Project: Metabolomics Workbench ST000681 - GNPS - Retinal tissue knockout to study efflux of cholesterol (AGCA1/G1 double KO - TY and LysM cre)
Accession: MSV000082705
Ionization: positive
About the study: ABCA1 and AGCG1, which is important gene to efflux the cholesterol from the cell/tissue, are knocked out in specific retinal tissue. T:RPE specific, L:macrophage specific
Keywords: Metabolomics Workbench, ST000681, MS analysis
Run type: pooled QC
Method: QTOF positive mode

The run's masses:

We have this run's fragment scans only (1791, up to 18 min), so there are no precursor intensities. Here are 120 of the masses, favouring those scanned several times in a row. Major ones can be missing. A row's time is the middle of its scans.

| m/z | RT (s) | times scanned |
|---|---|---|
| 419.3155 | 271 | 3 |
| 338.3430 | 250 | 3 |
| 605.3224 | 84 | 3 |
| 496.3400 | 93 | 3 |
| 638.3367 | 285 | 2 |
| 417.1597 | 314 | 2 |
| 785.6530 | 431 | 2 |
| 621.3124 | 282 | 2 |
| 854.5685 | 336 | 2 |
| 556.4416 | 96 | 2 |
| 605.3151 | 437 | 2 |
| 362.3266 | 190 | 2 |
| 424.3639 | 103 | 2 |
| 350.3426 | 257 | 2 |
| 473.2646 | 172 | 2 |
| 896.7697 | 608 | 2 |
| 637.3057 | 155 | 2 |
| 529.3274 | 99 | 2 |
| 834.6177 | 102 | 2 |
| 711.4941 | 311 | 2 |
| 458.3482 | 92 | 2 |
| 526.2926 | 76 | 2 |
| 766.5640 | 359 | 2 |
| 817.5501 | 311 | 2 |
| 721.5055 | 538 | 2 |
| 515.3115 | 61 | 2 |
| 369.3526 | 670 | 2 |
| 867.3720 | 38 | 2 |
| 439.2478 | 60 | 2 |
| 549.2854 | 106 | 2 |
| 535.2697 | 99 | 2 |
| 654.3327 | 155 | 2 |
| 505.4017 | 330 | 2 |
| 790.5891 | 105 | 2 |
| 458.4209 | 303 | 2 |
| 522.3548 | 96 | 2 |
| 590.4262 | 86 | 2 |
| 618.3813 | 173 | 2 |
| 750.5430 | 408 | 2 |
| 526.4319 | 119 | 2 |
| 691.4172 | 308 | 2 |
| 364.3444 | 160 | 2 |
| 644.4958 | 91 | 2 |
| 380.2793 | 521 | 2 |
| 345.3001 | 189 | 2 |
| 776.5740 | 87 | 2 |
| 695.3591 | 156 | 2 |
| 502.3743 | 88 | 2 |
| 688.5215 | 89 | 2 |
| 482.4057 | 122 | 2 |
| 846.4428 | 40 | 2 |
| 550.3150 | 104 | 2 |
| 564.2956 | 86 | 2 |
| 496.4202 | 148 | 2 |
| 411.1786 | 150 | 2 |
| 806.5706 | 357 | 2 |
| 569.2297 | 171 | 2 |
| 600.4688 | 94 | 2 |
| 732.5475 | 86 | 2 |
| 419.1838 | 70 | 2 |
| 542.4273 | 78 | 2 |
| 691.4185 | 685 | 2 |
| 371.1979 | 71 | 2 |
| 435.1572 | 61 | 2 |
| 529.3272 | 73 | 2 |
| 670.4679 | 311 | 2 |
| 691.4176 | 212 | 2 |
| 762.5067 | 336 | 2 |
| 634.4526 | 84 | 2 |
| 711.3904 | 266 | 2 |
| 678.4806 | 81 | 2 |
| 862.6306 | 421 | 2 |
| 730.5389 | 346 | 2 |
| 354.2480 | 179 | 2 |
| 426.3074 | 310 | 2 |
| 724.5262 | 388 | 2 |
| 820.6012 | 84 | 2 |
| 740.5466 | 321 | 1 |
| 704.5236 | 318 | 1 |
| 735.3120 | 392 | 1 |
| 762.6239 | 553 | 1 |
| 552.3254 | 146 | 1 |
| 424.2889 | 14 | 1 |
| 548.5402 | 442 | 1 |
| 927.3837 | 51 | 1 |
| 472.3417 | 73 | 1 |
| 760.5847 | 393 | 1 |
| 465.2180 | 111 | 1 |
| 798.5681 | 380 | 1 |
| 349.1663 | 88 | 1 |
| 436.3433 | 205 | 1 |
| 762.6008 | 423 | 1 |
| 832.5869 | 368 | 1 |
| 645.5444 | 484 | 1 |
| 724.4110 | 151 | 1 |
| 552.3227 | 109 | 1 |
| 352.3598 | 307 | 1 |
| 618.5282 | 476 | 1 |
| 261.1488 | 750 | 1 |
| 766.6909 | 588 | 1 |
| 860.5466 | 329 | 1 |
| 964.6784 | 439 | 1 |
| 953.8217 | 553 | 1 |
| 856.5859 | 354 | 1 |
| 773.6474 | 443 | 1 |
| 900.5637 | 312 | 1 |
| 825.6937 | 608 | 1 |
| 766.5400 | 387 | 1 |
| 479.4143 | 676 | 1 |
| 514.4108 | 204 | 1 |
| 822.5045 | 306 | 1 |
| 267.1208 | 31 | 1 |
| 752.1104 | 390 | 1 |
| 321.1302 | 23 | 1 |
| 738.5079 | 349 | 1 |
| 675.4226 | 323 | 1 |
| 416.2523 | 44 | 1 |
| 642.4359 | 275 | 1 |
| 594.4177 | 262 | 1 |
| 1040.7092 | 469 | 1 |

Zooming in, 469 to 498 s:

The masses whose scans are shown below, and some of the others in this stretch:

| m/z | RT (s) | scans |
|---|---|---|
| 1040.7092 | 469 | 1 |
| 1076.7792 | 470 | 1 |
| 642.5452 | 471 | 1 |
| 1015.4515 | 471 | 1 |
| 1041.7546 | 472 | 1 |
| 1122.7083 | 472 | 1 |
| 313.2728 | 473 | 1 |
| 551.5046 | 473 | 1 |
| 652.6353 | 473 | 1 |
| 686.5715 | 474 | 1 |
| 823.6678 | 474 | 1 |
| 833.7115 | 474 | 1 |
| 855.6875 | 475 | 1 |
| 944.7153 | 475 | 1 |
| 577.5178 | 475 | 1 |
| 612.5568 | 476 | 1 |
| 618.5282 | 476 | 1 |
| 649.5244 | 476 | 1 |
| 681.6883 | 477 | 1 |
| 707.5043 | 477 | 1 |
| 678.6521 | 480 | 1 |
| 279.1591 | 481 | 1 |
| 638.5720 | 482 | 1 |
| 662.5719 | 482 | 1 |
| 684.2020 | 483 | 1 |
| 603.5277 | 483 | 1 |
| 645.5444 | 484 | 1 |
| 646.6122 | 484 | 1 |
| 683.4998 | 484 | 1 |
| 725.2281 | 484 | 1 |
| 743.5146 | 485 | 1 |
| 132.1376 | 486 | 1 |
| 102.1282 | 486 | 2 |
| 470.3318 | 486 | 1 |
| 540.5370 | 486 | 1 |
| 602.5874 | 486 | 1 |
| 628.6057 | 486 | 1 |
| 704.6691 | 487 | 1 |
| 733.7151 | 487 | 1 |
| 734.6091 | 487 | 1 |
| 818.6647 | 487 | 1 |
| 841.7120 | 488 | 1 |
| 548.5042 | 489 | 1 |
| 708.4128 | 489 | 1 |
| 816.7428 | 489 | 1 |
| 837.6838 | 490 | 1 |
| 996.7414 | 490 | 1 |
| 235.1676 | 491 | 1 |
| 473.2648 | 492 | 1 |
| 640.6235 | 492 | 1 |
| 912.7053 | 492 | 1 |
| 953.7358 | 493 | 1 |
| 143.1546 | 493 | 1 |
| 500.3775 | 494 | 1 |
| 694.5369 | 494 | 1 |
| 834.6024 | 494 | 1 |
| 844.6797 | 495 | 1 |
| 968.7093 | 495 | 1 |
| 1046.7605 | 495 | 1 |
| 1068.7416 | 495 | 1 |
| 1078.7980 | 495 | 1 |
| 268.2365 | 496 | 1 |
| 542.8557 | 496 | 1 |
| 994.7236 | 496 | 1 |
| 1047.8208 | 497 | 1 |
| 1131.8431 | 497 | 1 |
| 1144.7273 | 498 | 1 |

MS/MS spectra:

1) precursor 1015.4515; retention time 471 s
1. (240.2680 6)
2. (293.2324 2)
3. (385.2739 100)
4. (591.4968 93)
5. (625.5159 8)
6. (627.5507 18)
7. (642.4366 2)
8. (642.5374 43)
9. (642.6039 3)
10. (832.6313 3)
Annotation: Ion formula probably C50H72NaO20+.

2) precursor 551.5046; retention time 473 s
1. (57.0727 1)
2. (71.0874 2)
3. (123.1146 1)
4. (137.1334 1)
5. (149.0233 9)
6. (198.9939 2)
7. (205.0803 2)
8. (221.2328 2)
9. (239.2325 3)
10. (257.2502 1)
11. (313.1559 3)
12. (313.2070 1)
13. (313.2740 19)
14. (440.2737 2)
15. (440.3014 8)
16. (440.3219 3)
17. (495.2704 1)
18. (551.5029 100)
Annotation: Ion formula probably C35H67O4+. Another ion of the same compound would help confirm this.

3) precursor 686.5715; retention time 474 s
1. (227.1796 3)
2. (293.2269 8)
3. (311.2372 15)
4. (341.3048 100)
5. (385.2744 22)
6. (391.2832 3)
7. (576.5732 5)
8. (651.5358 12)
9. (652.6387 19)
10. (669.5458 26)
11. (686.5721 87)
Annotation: Assigned product ions: 669.5458 C43H73O5+, 385.2744 C25H37O3+, 341.3048 C21H41O3+, 311.2372 C22H31O+. Level 3: DG 18:0_22:6 | C43H72O5 | [M+NH4]+. Chain lengths come from the fragments; sn-positions and double-bond positions are open.

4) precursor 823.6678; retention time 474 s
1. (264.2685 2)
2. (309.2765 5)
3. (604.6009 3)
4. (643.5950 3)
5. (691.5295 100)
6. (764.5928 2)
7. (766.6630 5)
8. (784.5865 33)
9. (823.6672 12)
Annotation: Probably SM 41:1;O2, C46H93N2O6P, as [M+Na]+. This scan alone may not settle the call.

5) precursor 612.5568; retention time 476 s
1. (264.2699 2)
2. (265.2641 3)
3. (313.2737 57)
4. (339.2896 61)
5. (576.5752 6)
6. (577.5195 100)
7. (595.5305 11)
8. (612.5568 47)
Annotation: diacylglycerol; DG 16:0_18:1; C37H70O5; [M+NH4]+.

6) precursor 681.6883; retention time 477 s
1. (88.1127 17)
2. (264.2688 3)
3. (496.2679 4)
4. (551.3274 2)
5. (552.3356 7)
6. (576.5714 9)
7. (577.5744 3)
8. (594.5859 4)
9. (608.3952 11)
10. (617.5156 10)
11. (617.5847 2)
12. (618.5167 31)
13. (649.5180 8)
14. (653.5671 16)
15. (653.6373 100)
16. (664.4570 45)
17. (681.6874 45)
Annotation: Reads as inorganic or metal-containing ion. This scan alone may not settle the call.

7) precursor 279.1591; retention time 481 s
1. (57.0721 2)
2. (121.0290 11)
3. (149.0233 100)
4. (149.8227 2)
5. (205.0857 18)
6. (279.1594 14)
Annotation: C16H23O4+; most likely C16H22O4 as [M+H]+. No structure assigned. Likely class: Benzene and substituted derivatives.
Chance of each structure for C16H22O4 [M+H]+:
  0.49 Octyl hydrogen phthalate, CCCCCCCCOC(=O)c1ccccc1C(=O)O
  0.11 Dibutyl phthalate, CCCCOC(=O)c1ccccc1C(=O)OCCCC
  0.03 Diisobutyl phthalate, CC(C)COC(=O)c1ccccc1C(=O)OCC(C)C
  0.37 something else

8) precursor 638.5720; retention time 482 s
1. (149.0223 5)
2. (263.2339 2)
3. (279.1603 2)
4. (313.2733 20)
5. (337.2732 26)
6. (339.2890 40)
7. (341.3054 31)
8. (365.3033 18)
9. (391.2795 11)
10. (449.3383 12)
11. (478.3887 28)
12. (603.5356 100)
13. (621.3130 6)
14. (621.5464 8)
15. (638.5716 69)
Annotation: Lipid: DG 36:2 (C39H72O5, [M+NH4]+).

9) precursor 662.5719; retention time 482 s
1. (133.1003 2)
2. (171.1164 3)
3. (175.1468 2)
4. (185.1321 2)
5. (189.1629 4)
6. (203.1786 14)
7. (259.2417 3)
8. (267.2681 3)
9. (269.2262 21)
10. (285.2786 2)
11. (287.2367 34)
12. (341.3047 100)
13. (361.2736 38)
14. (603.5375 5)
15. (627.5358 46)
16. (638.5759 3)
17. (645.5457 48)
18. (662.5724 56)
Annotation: Assigned ions: 645.5457 C41H73O5+, 341.3047 C21H41O3+. diacylglycerol; DG 18:0_20:4; C41H72O5; [M+NH4]+.

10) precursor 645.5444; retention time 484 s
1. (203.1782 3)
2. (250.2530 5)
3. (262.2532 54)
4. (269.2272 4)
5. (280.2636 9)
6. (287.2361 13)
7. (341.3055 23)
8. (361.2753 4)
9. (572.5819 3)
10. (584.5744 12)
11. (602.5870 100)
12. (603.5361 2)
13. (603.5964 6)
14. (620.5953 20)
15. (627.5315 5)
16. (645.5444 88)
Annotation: Elutes with scan 9, and the two masses fit one molecule, C41H72O5, as [M+NH4]+ there and [M+H]+ here. That would make the ion C41H73O5+.

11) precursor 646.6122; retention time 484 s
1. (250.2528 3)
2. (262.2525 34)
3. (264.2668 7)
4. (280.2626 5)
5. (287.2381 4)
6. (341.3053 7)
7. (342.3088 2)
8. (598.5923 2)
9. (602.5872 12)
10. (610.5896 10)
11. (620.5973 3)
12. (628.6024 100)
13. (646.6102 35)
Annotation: The ion is C42H80NO3+.

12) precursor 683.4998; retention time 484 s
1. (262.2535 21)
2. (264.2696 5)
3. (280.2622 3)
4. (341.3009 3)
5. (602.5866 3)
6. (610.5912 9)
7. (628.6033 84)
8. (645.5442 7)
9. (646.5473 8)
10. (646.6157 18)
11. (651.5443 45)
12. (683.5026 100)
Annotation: Comes out with scan 9, and together they fit one molecule, C41H72O5, as [M+NH4]+ there and [M+K]+ here. So this ion is probably C41H72KO5+.

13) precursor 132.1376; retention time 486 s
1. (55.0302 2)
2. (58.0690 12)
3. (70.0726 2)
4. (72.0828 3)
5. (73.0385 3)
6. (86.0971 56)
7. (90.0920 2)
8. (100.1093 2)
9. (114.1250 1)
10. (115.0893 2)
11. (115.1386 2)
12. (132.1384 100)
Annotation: C7H18NO+; most likely C7H17NO as [M+H]+. No structure assigned.

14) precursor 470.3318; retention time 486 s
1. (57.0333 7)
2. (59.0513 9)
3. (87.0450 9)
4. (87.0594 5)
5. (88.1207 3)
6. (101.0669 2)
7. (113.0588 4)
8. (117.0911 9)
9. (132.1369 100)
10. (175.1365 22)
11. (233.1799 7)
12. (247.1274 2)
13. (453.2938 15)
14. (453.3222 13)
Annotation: Fragments with one fitting formula: 132.1369 C7H18NO+, 87.0450 C4H7O2+, 57.0333 C3H5O+.

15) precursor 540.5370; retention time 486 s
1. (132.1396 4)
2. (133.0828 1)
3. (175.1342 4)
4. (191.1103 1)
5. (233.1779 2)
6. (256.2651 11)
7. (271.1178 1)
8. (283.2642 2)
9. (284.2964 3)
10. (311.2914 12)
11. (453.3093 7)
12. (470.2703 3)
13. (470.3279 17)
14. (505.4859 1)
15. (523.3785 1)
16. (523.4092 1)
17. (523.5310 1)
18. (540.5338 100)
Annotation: Ion formula probably C34H70NO3+. This scan alone may not settle the call.

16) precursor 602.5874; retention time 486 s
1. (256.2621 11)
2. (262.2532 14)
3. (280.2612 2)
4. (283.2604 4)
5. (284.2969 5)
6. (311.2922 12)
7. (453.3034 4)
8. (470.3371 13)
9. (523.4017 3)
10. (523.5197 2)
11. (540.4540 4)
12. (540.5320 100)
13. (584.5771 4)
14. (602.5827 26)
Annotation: Ion formula probably C40H76NO2+. Much of the strong signal is not assigned to this ion.

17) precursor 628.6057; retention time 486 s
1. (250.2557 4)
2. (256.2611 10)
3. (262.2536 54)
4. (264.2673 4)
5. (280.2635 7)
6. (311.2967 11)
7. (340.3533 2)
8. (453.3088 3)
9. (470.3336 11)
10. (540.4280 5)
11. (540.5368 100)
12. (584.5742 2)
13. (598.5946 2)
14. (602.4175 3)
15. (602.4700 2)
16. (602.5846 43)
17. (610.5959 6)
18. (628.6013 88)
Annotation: Ion formula probably C42H78NO2+.

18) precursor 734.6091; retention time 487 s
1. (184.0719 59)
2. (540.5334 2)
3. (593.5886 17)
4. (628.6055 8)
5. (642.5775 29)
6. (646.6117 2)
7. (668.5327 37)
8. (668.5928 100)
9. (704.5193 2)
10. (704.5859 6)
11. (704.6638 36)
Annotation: Formula only (level 4): ion C41H85NO7P+; adduct uncertain.

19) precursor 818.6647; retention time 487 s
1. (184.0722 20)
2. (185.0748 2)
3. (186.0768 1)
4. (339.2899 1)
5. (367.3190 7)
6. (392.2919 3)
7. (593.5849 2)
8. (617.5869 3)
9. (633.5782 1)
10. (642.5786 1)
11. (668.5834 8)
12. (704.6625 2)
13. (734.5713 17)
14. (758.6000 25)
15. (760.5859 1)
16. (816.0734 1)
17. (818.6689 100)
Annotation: [M+H]+ of PC 38:0, C46H92NO8P (rule-based lipid annotation).

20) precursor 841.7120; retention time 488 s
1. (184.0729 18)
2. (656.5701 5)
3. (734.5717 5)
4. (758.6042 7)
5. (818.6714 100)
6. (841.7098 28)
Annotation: Ion formula probably C49H98N2O6P+. Much of the strong signal is not assigned to this ion.

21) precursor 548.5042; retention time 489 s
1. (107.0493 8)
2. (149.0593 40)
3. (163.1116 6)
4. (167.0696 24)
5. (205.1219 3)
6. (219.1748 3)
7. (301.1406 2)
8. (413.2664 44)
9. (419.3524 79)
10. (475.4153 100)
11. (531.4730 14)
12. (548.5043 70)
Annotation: [M+NH4]+ of C35H62O3; probably Irganox 1076, CCCCCCCCCCCCCCCCCCOC(=O)CCc1cc(C(C)(C)C)c(O)c(C(C)(C)C)c1 or a near isomer.

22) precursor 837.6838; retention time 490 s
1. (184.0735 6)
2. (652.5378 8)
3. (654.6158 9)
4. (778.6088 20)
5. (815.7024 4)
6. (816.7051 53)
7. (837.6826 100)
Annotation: The ion is C47H95N2NaO6P+.

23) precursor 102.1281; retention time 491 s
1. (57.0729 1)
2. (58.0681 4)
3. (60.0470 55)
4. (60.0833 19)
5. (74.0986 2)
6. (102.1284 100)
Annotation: Ion formula probably C6H16N+.

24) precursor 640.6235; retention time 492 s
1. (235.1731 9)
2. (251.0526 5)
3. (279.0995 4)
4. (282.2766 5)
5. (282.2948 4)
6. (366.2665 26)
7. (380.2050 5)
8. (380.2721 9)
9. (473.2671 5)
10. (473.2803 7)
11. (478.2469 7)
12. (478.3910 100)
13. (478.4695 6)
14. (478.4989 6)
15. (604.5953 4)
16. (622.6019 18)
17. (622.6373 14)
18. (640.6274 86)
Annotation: Ion formula probably C40H82NO4+. This scan alone may not settle the call. Much of the strong signal is not assigned to this ion.

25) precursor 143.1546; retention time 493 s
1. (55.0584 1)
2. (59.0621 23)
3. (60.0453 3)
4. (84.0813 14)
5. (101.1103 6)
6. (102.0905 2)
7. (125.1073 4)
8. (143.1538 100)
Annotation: Ion formula probably C8H19N2+. Another ion of the same compound would help confirm this.

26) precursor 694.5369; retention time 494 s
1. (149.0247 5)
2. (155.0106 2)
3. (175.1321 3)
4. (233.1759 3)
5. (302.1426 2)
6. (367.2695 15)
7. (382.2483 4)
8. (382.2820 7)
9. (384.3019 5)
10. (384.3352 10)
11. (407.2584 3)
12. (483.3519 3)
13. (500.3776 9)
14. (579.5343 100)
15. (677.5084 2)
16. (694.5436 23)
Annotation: Ion formula probably C37H77NO8P+.

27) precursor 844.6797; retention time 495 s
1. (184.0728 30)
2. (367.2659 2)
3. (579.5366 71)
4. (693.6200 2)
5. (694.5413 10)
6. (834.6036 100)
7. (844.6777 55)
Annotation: Assigned product ions: 579.5366 C37H71O4+, 184.0728 C5H15NO4P+. Ion formula probably C48H95NO8P+.

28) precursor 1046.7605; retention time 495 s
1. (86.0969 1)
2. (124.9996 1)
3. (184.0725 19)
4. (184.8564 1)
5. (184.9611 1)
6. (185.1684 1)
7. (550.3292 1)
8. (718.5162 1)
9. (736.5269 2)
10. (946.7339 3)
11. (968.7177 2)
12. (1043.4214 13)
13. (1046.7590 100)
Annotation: Fragment formulas: 184.0725 C5H15NO4P+, 124.9996 C2H6O4P+. C64H105NO8P+; most likely C64H104NO8P as [M+H]+. No structure assigned.

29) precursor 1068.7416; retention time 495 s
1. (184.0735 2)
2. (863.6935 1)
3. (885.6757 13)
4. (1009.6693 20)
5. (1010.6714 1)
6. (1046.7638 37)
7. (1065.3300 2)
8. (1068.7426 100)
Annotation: Elutes with scan 28, and together they fit one molecule, C64H104NO8P, as [M+H]+ there and [M+Na]+ here. That would make the ion C64H104NNaO8P+.

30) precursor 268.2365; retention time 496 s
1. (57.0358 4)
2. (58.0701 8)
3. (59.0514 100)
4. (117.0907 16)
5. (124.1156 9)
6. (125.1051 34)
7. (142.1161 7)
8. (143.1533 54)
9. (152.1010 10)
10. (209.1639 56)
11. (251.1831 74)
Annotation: Mass differences fit C3H9N to 209.1639. Fragments with one fitting formula: 143.1533 C8H19N2+.

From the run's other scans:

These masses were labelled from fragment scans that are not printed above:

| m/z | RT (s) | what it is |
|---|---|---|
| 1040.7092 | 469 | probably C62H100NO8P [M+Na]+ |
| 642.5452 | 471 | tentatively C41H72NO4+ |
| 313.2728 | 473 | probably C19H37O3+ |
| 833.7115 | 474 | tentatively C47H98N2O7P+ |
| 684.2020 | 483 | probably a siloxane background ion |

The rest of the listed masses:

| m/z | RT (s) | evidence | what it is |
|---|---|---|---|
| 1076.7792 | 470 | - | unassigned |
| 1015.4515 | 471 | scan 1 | tentatively C50H72NaO20+ |
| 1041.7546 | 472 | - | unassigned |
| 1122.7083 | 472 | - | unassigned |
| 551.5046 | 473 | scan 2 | tentatively C35H67O4+ |
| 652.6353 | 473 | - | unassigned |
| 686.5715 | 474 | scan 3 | DG 18:0_22:6, C43H72O5 [M+NH4]+ |
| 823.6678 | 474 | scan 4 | likely SM 41:1;O2, C46H93N2O6P [M+Na]+ |
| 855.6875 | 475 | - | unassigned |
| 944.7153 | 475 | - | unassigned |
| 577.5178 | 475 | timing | probably [M+H-H2O]+ of the molecule that gives 612.5568 (DG 16:0_18:1) |
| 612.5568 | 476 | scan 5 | DG 16:0_18:1, C37H70O5 [M+NH4]+ |
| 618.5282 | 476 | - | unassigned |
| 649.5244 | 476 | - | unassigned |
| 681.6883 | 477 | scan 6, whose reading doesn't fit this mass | unassigned |
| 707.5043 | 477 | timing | probably [M+K]+ of the molecule that gives 686.5715 (DG 18:0_22:6) |
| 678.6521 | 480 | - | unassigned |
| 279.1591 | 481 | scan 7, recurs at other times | probably C16H22O4 [M+H]+ (perhaps background, or a peak's tail) |
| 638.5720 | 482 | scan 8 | DG 36:2, C39H72O5 [M+NH4]+ |
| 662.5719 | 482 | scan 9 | DG 18:0_20:4, C41H72O5 [M+NH4]+ |
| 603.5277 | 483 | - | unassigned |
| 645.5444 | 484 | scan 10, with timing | probably [M+H]+ of the molecule that gives 662.5719 (DG 18:0_20:4) |
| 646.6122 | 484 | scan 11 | C42H80NO3+ |
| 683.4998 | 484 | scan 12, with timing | probably [M+K]+ of the molecule that gives 662.5719 (DG 18:0_20:4) |
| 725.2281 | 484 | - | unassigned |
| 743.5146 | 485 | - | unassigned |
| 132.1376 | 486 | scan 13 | probably C7H17NO [M+H]+ |
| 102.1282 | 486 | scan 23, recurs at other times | tentatively C6H16N+ (perhaps background, or a peak's tail) |
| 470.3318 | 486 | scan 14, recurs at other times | unassigned (perhaps background, or a peak's tail) |
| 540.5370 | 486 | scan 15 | tentatively C34H70NO3+ |
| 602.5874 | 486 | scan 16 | tentatively C40H76NO2+ (the spectrum may be mixed) |
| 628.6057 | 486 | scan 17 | tentatively C42H78NO2+ |
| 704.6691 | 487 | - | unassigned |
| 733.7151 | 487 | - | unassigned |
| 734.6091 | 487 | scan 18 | C41H85NO7P+ |
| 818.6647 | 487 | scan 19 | PC 38:0, C46H92NO8P [M+H]+ |
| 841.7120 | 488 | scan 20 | tentatively C49H98N2O6P+ (the spectrum may be mixed) |
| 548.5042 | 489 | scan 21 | likely Irganox 1076 or an isomer, C35H62O3 [M+NH4]+, usually a lab contaminant |
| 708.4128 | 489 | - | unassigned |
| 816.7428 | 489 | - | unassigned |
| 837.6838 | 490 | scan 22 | probably C47H95N2NaO6P+ |
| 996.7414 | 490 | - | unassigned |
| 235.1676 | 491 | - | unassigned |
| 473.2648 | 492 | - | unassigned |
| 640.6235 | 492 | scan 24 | tentatively C40H82NO4+ (the spectrum may be mixed) |
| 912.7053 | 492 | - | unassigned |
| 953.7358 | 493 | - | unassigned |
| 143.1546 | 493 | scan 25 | tentatively C8H19N2+ |
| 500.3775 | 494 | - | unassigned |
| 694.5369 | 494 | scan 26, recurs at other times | tentatively C37H77NO8P+ (perhaps background, or a peak's tail) |
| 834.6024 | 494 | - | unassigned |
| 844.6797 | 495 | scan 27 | tentatively C48H95NO8P+ |
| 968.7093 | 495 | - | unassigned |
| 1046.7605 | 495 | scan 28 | probably C64H104NO8P [M+H]+ |
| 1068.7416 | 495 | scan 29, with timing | probably [M+Na]+ of the molecule that gives 1046.7605 (C64H104NO8P) |
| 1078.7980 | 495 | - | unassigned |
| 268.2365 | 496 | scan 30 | unassigned |
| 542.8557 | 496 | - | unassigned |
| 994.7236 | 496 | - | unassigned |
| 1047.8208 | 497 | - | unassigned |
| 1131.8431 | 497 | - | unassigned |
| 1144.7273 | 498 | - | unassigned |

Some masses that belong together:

- At 474 s, 2 masses probably come from one molecule, DG 18:0_22:6 (C43H72O5): 686.5715 [M+NH4]+ and 707.5043 [M+K]+.
- At 476 s, 2 masses probably come from one molecule, DG 16:0_18:1 (C37H70O5): 612.5568 [M+NH4]+ and 577.5178 [M+H-H2O]+.
- At 482 s, 3 masses probably come from one molecule, DG 18:0_20:4 (C41H72O5): 662.5719 [M+NH4]+, 645.5444 [M+H]+ and 683.4998 [M+K]+.
- At 495 s, 2 masses probably come from one molecule, C64H104NO8P: 1046.7605 [M+H]+ and 1068.7416 [M+Na]+.